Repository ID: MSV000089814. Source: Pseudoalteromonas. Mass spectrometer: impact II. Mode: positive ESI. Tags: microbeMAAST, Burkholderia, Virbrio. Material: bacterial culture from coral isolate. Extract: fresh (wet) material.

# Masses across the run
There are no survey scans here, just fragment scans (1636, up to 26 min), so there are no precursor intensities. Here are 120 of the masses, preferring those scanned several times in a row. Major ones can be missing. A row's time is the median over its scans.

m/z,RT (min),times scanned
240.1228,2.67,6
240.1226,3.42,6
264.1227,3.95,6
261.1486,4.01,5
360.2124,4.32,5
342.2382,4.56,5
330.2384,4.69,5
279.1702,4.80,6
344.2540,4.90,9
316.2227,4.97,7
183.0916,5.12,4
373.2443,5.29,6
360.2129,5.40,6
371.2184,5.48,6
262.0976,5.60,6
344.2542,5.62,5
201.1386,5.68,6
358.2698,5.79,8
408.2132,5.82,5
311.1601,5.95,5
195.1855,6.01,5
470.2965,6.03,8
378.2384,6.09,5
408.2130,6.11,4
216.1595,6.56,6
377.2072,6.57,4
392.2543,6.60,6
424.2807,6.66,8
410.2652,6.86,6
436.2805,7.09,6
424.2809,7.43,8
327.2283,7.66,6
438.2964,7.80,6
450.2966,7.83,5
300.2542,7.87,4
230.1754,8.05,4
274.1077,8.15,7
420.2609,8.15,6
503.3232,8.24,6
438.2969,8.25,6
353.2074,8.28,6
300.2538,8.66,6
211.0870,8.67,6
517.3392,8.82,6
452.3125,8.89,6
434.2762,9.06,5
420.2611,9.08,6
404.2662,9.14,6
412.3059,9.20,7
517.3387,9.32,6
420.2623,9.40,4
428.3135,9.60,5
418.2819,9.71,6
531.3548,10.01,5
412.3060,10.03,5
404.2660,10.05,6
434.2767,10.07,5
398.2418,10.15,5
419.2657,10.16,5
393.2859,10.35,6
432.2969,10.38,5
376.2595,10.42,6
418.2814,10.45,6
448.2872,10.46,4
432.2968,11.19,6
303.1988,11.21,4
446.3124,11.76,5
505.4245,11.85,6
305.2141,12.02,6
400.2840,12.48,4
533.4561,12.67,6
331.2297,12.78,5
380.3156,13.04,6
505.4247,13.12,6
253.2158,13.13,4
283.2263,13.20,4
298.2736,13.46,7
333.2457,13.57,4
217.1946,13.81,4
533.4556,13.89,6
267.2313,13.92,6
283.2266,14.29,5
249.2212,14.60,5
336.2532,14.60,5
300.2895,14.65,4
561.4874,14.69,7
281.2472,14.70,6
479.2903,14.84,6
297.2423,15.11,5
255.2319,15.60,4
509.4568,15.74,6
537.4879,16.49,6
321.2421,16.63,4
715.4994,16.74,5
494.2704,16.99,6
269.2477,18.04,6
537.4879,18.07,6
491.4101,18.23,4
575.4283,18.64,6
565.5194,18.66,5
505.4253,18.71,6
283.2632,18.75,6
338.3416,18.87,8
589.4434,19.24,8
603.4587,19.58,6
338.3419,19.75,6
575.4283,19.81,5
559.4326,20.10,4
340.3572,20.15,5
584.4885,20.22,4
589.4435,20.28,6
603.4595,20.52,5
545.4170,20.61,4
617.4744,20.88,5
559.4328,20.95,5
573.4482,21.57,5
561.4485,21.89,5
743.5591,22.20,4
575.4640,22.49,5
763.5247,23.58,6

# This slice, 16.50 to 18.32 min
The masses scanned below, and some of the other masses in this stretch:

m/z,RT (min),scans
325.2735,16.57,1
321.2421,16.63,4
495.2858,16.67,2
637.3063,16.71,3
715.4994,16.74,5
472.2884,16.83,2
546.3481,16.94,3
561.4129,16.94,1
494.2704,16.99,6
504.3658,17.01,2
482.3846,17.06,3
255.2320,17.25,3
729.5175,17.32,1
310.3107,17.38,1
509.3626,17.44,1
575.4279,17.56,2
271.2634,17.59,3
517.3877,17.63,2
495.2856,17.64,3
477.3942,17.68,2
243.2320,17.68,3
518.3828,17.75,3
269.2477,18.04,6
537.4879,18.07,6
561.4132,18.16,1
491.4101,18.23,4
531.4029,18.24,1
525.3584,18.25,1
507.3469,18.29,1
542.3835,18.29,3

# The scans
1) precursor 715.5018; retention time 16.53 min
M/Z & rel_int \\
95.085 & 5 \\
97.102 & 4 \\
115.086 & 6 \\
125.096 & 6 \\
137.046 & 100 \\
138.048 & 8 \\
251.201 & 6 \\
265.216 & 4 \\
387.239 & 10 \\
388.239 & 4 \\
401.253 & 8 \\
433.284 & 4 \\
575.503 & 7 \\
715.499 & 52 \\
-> Low-mass fragments fit 137.046 C5H5N4O+, 125.096 C8H13O+, 115.086 C5H11N2O+.

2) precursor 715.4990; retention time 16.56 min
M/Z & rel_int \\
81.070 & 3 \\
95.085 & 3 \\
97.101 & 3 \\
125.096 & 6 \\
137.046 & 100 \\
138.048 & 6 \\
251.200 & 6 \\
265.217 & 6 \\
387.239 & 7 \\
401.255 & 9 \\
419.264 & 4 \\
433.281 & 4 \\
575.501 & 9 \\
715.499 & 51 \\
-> Low-mass fragments fit 137.046 C5H5N4O+, 125.096 C8H13O+.

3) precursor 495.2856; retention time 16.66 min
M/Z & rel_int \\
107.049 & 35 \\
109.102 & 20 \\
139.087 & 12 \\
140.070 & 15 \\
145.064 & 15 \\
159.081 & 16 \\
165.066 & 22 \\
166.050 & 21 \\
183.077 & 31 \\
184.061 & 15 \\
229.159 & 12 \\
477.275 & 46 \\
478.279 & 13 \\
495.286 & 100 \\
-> Likely formula C29H38N2O5 ([M+H]+, ion C29H39N2O5+). Estimated probability 0.93.
Chance of each structure for C29H38N2O5 [M+H]+:
Ikarugamycin epoxide, CCC1C(C)CC2C3CC4C=CC(O)=C5C(=O)NC(CCCNC(=O)C=CCC4C3C3OC3C12)C5=O 0.13
Xanthobaccin C, CCC1CC2CC3C4CC=CC(=O)NCCCC5NC(=O)C(=C5O)C(=O)C=CC4CC(=O)C3C2C1C 0.13
none of these 0.74
Peak formulas, by exact mass:
m/z 495.286 precursor
m/z 477.275 C29H37N2O4+ (loss of H2O)
m/z 229.159 C16H21O+
m/z 183.077 C8H11N2O3+
m/z 166.050 C8H8NO3+
m/z 165.066 C8H9N2O2+
m/z 159.081 C11H11O+
m/z 145.064 C10H9O+
m/z 140.070 C7H10NO2+
m/z 139.087 C7H11N2O+
m/z 109.102 C8H13+
m/z 107.049 C7H7O+

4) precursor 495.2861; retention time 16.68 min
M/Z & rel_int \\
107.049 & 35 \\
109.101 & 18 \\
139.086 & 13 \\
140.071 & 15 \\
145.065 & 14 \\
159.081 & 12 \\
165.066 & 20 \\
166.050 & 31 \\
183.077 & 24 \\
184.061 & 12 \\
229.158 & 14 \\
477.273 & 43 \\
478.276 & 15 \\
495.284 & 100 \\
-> Likely formula C29H38N2O5 ([M+H]+, ion C29H39N2O5+). Estimated probability 0.93.
Chance of each structure for C29H38N2O5 [M+H]+:
Ikarugamycin epoxide, CCC1C(C)CC2C3CC4C=CC(O)=C5C(=O)NC(CCCNC(=O)C=CCC4C3C3OC3C12)C5=O 0.13
Xanthobaccin C, CCC1CC2CC3C4CC=CC(=O)NCCCC5NC(=O)C(=C5O)C(=O)C=CC4CC(=O)C3C2C1C 0.13
none of these 0.74
Peak formulas, by exact mass:
m/z 495.284 precursor
m/z 477.273 C29H37N2O4+ (loss of H2O)
m/z 229.158 C16H21O+
m/z 166.050 C8H8NO3+
m/z 165.066 C8H9N2O2+
m/z 159.081 C11H11O+
m/z 145.065 C10H9O+
m/z 140.071 C7H10NO2+
m/z 139.086 C7H11N2O+
m/z 109.101 C8H13+
m/z 107.049 C7H7O+

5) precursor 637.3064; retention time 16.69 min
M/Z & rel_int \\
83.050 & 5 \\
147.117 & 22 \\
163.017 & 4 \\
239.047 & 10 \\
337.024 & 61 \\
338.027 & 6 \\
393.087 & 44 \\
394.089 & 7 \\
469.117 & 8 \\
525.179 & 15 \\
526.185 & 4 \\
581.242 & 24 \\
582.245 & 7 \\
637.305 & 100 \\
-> Likely formula C33H50O8P2 ([M+H]+, ion C33H51O8P2+). Estimated probability 0.80. Likely class: Organic phosphoric acids and derivatives.
Chance of each structure for C33H50O8P2 [M+H]+:
CC(C)(C)c1ccc(OP2(=O)OCC3(CO2)COP(=O)(Oc2ccc(C(C)(C)C)cc2C(C)(C)C)OC3)c(C(C)(C)C)c1 0.48
none of these 0.52
Peak formulas, by exact mass:
m/z 637.305 precursor
m/z 581.242 C29H43O8P2+ (loss of C4H8)
m/z 525.179 C25H35O8P2+
m/z 469.117 C21H27O8P2+
m/z 393.087 C15H23O8P2+
m/z 337.024 C11H15O8P2+
m/z 239.047 C11H12O4P+
m/z 147.117 C11H15+
m/z 83.050 C5H7O+

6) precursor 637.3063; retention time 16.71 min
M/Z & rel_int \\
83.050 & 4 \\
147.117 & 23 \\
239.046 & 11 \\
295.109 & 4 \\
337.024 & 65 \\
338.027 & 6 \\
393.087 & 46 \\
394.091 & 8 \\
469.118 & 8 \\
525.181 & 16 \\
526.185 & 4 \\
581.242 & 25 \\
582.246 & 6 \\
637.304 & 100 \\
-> Best ion formula, uncertain: C33H51O8P2+. Estimated probability 0.58.
Chance of each structure for C33H50O8P2 [M+H]+:
CC(C)(C)c1ccc(OP2(=O)OCC3(CO2)COP(=O)(Oc2ccc(C(C)(C)C)cc2C(C)(C)C)OC3)c(C(C)(C)C)c1 0.47
none of these 0.53
Peak formulas, by exact mass:
m/z 637.304 precursor
m/z 581.242 C29H43O8P2+ (loss of C4H8)
m/z 525.181 C25H35O8P2+
m/z 469.118 C21H27O8P2+
m/z 393.087 C15H23O8P2+
m/z 337.024 C11H15O8P2+
m/z 295.109 C15H20O4P+
m/z 239.046 C11H12O4P+
m/z 147.117 C11H15+
m/z 83.050 C5H7O+

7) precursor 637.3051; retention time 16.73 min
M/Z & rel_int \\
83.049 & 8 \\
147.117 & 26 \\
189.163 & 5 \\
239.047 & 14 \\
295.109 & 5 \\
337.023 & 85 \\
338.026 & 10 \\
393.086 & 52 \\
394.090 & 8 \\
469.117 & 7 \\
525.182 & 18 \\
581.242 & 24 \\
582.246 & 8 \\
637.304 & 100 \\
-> Best ion formula, uncertain: C33H51O8P2+. Estimated probability 0.58.
Chance of each structure for C33H50O8P2 [M+H]+:
CC(C)(C)c1ccc(OP2(=O)OCC3(CO2)COP(=O)(Oc2ccc(C(C)(C)C)cc2C(C)(C)C)OC3)c(C(C)(C)C)c1 0.46
none of these 0.54
Peak formulas, by exact mass:
m/z 637.304 precursor
m/z 581.242 C29H43O8P2+ (loss of C4H8)
m/z 525.182 C25H35O8P2+
m/z 469.117 C21H27O8P2+
m/z 393.086 C15H23O8P2+
m/z 337.023 C11H15O8P2+
m/z 295.109 C15H20O4P+
m/z 239.047 C11H12O4P+
m/z 189.163 C14H21+
m/z 147.117 C11H15+
m/z 83.049 C5H7O+

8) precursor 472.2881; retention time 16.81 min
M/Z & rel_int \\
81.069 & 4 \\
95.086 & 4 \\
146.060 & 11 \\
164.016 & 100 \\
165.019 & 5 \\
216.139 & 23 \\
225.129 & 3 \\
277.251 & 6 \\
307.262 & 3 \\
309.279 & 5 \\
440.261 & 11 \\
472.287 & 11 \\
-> Tentative formulas, best first: C22H43NNaO8+ 0.43. Precursor loses CH4O to 440.261.

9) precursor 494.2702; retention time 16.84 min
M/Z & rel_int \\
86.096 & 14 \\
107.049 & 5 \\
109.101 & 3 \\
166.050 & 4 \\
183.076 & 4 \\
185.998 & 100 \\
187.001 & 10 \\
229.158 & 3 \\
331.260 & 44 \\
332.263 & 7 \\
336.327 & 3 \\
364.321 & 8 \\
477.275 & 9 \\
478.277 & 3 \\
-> Low-mass fragments fit 107.049 C7H7O+, 86.096 C5H12N+.

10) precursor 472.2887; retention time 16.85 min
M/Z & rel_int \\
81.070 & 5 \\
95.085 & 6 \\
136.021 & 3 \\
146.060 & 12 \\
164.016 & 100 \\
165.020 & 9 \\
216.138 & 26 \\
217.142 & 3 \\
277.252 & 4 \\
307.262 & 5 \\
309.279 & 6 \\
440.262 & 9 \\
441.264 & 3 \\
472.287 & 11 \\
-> Low-mass fragments fit 95.085 C7H11+, 81.070 C6H9+.

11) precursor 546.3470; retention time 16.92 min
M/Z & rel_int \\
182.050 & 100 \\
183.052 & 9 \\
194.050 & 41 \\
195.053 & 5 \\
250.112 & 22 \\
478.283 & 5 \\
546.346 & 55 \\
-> Tentative formulas, best first: C28H54NO5P2+ 0.12.

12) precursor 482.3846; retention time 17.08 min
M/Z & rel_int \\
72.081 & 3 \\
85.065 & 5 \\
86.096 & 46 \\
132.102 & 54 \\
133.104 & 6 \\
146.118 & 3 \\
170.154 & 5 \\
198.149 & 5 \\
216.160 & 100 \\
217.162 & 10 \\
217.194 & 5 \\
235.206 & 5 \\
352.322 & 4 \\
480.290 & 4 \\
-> Tentative formulas, best first: C28H52NO5+ 0.72. If C28H52NO5+: fragments: 235.206 C16H27O+, 217.194 C16H25+, 216.160 C11H22NO3+, 198.149 C11H20NO2+, 170.154 C10H20NO+, 132.102 C6H14NO2+, 86.096 C5H12N+, 85.065 C5H9O+.

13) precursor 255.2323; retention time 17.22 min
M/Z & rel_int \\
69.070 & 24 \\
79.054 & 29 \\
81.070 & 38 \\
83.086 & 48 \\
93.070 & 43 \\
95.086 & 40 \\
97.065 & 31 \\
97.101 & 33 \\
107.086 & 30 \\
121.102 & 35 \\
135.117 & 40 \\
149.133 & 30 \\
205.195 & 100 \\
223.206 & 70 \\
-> Composition C16H31O2+; not identified further. Estimated probability 1.00.
Chance of each structure for C16H32O3 [M+H-H2O]+:
methyl 10-hydroxypentadecanoate, CCCCCC(O)CCCCCCCCC(=O)OC 0.06
methyl 8-hydroxypentadecanoate, CCCCCCCC(O)CCCCCCC(=O)OC 0.05
methyl 7-hydroxypentadecanoate, CCCCCCCCC(O)CCCCCC(=O)OC 0.05
methyl 9-hydroxypentadecanoate, CCCCCCC(O)CCCCCCCC(=O)OC 0.05
none of these 0.79
Peak formulas, by exact mass:
m/z 223.206 C15H27O+ (loss of CH4O)
m/z 205.195 C15H25+
m/z 135.117 C10H15+
m/z 121.102 C9H13+
m/z 107.086 C8H11+
m/z 97.101 C7H13+
m/z 97.065 C6H9O+
m/z 95.086 C7H11+
m/z 93.070 C7H9+
m/z 83.086 C6H11+
m/z 81.070 C6H9+
m/z 79.054 C6H7+
m/z 69.070 C5H9+

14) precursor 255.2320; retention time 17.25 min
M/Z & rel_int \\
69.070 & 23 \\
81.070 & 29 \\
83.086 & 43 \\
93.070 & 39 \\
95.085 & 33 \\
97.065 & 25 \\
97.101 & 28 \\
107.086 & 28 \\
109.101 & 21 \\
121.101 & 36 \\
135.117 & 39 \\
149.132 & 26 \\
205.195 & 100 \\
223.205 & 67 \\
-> Composition C16H31O2+; not identified further. Estimated probability 1.00.
Chance of each structure for C16H32O3 [M+H-H2O]+:
methyl 10-hydroxypentadecanoate, CCCCCC(O)CCCCCCCCC(=O)OC 0.06
methyl 8-hydroxypentadecanoate, CCCCCCCC(O)CCCCCCC(=O)OC 0.05
methyl 7-hydroxypentadecanoate, CCCCCCCCC(O)CCCCCC(=O)OC 0.05
methyl 9-hydroxypentadecanoate, CCCCCCC(O)CCCCCCCC(=O)OC 0.05
none of these 0.79
Peak formulas, by exact mass:
m/z 223.205 C15H27O+ (loss of CH4O)
m/z 205.195 C15H25+
m/z 135.117 C10H15+
m/z 121.101 C9H13+
m/z 109.101 C8H13+
m/z 107.086 C8H11+
m/z 97.101 C7H13+
m/z 97.065 C6H9O+
m/z 95.085 C7H11+
m/z 93.070 C7H9+
m/z 83.086 C6H11+
m/z 81.070 C6H9+
m/z 69.070 C5H9+

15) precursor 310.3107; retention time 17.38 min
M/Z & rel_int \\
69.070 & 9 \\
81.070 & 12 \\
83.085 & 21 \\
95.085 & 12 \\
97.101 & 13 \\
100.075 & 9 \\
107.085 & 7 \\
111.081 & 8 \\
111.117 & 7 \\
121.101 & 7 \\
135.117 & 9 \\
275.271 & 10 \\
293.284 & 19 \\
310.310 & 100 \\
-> Likely formula C20H39NO ([M+H]+, ion C20H40NO+). Estimated probability 0.83.
Peak formulas, by exact mass:
m/z 310.310 precursor
m/z 293.284 C20H37O+ (loss of NH3)
m/z 135.117 C10H15+
m/z 121.101 C9H13+
m/z 111.117 C8H15+
m/z 111.081 C7H11O+
m/z 107.085 C8H11+
m/z 100.075 C5H10NO+
m/z 97.101 C7H13+
m/z 95.085 C7H11+
m/z 83.085 C6H11+
m/z 81.070 C6H9+
m/z 69.070 C5H9+

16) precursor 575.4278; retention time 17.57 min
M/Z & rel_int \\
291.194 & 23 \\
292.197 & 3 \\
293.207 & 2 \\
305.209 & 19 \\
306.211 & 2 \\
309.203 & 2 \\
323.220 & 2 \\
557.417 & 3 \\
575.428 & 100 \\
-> Best ion formula, uncertain: C33H60NaO6+. Estimated probability 0.51.
Peak formulas, by exact mass:
m/z 575.428 precursor
m/z 557.417 C33H58NaO5+ (loss of H2O)
m/z 309.203 C16H30NaO4+
m/z 305.209 C17H30NaO3+
m/z 293.207 C16H30NaO3+
m/z 291.194 C16H28NaO3+

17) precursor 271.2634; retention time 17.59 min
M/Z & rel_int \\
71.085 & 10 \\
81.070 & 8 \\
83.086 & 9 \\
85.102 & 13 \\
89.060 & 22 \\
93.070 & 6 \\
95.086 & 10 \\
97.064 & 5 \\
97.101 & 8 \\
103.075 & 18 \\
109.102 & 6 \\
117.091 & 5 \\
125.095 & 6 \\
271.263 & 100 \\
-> Likely formula C17H34O2 ([M+H]+, ion C17H35O2+). Estimated probability 1.00. Likely class: Fatty Acyls.
Peak formulas, by exact mass:
m/z 271.263 precursor
m/z 125.095 C8H13O+
m/z 117.091 C6H13O2+
m/z 109.102 C8H13+
m/z 103.075 C5H11O2+
m/z 97.101 C7H13+
m/z 97.064 C6H9O+
m/z 95.086 C7H11+
m/z 93.070 C7H9+
m/z 85.102 C6H13+
m/z 83.086 C6H11+
m/z 81.070 C6H9+
m/z 71.085 C5H11+

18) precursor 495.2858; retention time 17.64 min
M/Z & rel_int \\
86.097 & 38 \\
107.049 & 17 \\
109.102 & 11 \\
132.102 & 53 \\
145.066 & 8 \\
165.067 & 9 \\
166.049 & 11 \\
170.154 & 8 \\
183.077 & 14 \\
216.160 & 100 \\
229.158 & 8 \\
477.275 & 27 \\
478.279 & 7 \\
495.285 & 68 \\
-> Likely formula C29H38N2O5 ([M+H]+, ion C29H39N2O5+). This scan alone may not settle the call. Estimated probability 0.86.
Chance of each structure for C29H38N2O5 [M+H]+:
Ikarugamycin epoxide, CCC1C(C)CC2C3CC4C=CC(O)=C5C(=O)NC(CCCNC(=O)C=CCC4C3C3OC3C12)C5=O 0.14
Xanthobaccin C, CCC1CC2CC3C4CC=CC(=O)NCCCC5NC(=O)C(=C5O)C(=O)C=CC4CC(=O)C3C2C1C 0.11
none of these 0.75
Peak formulas, by exact mass:
m/z 495.285 precursor
m/z 477.275 C29H37N2O4+ (loss of H2O)
m/z 229.158 C16H21O+
m/z 216.160 C11H22NO3+
m/z 183.077 C8H11N2O3+
m/z 170.154 C10H20NO+
m/z 166.049 C8H8NO3+
m/z 165.067 C8H9N2O2+
m/z 132.102 C6H14NO2+
m/z 109.102 C8H13+
m/z 107.049 C7H7O+
m/z 86.097 C5H12N+

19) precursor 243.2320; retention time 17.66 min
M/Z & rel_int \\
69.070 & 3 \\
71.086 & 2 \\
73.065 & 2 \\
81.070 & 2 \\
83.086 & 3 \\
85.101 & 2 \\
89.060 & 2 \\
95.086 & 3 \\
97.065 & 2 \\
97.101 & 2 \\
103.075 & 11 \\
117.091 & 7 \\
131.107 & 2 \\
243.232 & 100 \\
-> [M+H]+ of C15H30O2; probably Methyl tetradecanoate, CCCCCCCCCCCCCC(=O)OC or a near isomer. Estimated probability 0.72. Likely class: Fatty Acyls.
Peak formulas, by exact mass:
m/z 243.232 precursor
m/z 131.107 C7H15O2+
m/z 117.091 C6H13O2+
m/z 103.075 C5H11O2+
m/z 97.101 C7H13+
m/z 97.065 C6H9O+
m/z 95.086 C7H11+
m/z 85.101 C6H13+
m/z 83.086 C6H11+
m/z 81.070 C6H9+
m/z 73.065 C4H9O+
m/z 71.086 C5H11+
m/z 69.070 C5H9+

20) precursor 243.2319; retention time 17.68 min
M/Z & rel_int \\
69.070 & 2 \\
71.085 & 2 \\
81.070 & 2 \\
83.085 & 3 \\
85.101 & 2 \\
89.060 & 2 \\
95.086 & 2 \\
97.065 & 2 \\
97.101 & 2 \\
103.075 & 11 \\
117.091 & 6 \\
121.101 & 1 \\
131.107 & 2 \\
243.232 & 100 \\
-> [M+H]+ of C15H30O2; probably Methyl tetradecanoate, CCCCCCCCCCCCCC(=O)OC or a near isomer. Estimated probability 0.72.
Peak formulas, by exact mass:
m/z 243.232 precursor
m/z 131.107 C7H15O2+
m/z 121.101 C9H13+
m/z 117.091 C6H13O2+
m/z 103.075 C5H11O2+
m/z 97.101 C7H13+
m/z 97.065 C6H9O+
m/z 95.086 C7H11+
m/z 85.101 C6H13+
m/z 83.085 C6H11+
m/z 81.070 C6H9+
m/z 71.085 C5H11+
m/z 69.070 C5H9+

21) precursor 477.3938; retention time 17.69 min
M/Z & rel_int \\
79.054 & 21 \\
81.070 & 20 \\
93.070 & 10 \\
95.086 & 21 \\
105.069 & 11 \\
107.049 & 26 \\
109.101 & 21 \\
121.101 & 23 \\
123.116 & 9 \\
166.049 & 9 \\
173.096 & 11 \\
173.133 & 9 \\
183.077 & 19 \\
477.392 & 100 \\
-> Composition C30H53O4+; not identified further. Estimated probability 0.97.
Peak formulas, by exact mass:
m/z 477.392 precursor
m/z 173.096 C12H13O+
m/z 123.116 C9H15+
m/z 121.101 C9H13+
m/z 109.101 C8H13+
m/z 107.049 C7H7O+
m/z 105.069 C8H9+
m/z 95.086 C7H11+
m/z 93.070 C7H9+
m/z 81.070 C6H9+
m/z 79.054 C6H7+

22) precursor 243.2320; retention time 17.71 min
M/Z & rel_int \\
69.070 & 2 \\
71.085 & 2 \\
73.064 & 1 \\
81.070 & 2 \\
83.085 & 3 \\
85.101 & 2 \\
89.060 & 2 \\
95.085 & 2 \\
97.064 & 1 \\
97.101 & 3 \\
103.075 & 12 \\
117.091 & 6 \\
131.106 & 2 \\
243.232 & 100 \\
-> [M+H]+ of C15H30O2; probably Methyl tetradecanoate, CCCCCCCCCCCCCC(=O)OC or a near isomer. Estimated probability 0.72.
Peak formulas, by exact mass:
m/z 243.232 precursor
m/z 131.106 C7H15O2+
m/z 117.091 C6H13O2+
m/z 103.075 C5H11O2+
m/z 97.101 C7H13+
m/z 97.064 C6H9O+
m/z 95.085 C7H11+
m/z 85.101 C6H13+
m/z 83.085 C6H11+
m/z 81.070 C6H9+
m/z 73.064 C4H9O+
m/z 71.085 C5H11+
m/z 69.070 C5H9+

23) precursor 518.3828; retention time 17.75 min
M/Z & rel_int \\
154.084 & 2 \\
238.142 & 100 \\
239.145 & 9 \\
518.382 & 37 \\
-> Likely formula C29H53NO5 ([M+Na]+, ion C29H53NNaO5+). This ion alone may not settle the call. Estimated probability 0.71.
Peak formulas, by exact mass:
m/z 518.382 precursor
m/z 238.142 C11H21NNaO3+

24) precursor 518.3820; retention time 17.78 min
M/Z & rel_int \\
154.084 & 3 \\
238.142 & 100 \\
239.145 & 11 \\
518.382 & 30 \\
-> Likely formula C29H53NO5 ([M+Na]+, ion C29H53NNaO5+). This ion alone may not settle the call. Estimated probability 0.84.
Peak formulas, by exact mass:
m/z 518.382 precursor
m/z 238.142 C11H21NNaO3+

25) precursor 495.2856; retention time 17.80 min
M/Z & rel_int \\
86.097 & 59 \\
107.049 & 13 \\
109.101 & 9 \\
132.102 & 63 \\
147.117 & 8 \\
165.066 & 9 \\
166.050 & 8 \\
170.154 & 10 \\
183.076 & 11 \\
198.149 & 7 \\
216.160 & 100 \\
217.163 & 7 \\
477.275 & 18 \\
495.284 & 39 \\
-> Best ion formula, uncertain: C29H39N2O5+. This scan alone may not settle the call. Estimated probability 0.71.
Peak formulas, by exact mass:
m/z 495.284 precursor
m/z 477.275 C29H37N2O4+ (loss of H2O)
m/z 216.160 C11H22NO3+
m/z 198.149 C11H20NO2+
m/z 183.076 C8H11N2O3+
m/z 170.154 C10H20NO+
m/z 166.050 C8H8NO3+
m/z 165.066 C8H9N2O2+
m/z 147.117 C11H15+
m/z 132.102 C6H14NO2+
m/z 109.101 C8H13+
m/z 107.049 C7H7O+
m/z 86.097 C5H12N+

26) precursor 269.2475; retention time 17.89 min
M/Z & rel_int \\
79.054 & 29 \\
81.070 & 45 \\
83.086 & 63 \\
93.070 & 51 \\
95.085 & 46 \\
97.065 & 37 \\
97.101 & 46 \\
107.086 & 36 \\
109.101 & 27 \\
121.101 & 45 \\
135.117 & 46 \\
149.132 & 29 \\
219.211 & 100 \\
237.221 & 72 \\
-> Composition C17H33O2+; not identified further. Possibly formed in the source. Estimated probability 1.00.
Peak formulas, by exact mass:
m/z 237.221 C16H29O+ (loss of CH4O)
m/z 219.211 C16H27+
m/z 135.117 C10H15+
m/z 121.101 C9H13+
m/z 109.101 C8H13+
m/z 107.086 C8H11+
m/z 97.101 C7H13+
m/z 97.065 C6H9O+
m/z 95.085 C7H11+
m/z 93.070 C7H9+
m/z 83.086 C6H11+
m/z 81.070 C6H9+
m/z 79.054 C6H7+

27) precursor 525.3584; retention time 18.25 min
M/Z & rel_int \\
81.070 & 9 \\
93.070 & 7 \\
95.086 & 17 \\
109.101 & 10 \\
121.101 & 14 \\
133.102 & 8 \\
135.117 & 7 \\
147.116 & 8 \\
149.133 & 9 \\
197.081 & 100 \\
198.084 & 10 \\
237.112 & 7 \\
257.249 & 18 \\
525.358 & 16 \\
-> Best ion formula, uncertain: C33H49O5+. This ion alone may not settle the call. Estimated probability 0.54.
Peak formulas, by exact mass:
m/z 525.358 precursor
m/z 237.112 C13H17O4+
m/z 197.081 C10H13O4+
m/z 149.133 C11H17+
m/z 147.116 C11H15+
m/z 135.117 C10H15+
m/z 133.102 C10H13+
m/z 121.101 C9H13+
m/z 109.101 C8H13+
m/z 95.086 C7H11+
m/z 93.070 C7H9+
m/z 81.070 C6H9+

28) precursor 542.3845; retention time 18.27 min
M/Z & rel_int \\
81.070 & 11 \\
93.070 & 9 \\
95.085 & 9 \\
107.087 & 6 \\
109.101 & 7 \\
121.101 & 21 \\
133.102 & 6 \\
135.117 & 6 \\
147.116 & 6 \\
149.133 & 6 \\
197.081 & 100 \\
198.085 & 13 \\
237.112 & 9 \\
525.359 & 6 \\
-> Likely formula C33H48O5 ([M+NH4]+, ion C33H52NO5+). Estimated probability 0.72.
Peak formulas, by exact mass:
m/z 525.359 C33H49O5+ (loss of NH3)
m/z 237.112 C13H17O4+
m/z 197.081 C10H13O4+
m/z 147.116 C11H15+
m/z 135.117 C10H15+
m/z 133.102 C10H13+
m/z 121.101 C9H13+
m/z 109.101 C8H13+
m/z 95.085 C7H11+
m/z 93.070 C7H9+
m/z 81.070 C6H9+

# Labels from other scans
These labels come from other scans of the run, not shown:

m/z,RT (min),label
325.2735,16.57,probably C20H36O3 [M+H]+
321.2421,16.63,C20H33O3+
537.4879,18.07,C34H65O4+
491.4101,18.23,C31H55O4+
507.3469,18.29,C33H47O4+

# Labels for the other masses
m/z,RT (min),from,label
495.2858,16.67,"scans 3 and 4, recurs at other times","probably C29H38N2O5 [M+H]+ (perhaps background, or a peak's tail)"
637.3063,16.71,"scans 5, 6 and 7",probably C33H50O8P2 [M+H]+
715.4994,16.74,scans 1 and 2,unknown
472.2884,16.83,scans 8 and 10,unknown
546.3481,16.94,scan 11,unknown
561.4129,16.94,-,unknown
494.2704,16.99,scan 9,unknown
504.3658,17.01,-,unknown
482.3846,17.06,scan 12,unknown
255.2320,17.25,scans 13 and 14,C16H31O2+
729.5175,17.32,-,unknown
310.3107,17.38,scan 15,probably C20H39NO [M+H]+
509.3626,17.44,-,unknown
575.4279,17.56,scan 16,tentatively C33H60NaO6+
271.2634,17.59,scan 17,probably C17H34O2 [M+H]+
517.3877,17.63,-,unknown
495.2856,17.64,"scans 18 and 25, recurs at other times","probably C29H38N2O5 [M+H]+ (perhaps background, or a peak's tail)"
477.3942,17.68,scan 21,C30H53O4+
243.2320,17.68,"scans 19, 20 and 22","likely Methyl tetradecanoate or an isomer, C15H30O2 [M+H]+"
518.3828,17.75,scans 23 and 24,probably C29H53NO5 [M+Na]+
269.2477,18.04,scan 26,C17H33O2+
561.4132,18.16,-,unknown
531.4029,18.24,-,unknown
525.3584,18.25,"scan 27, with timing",probably [M+H]+ of the molecule that gives 542.3835 (C33H48O5)
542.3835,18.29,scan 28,probably C33H48O5 [M+NH4]+

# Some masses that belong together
- At 18.29 min, 2 masses probably come from one molecule, C33H48O5: 542.3835 [M+NH4]+ and 525.3584 [M+H]+.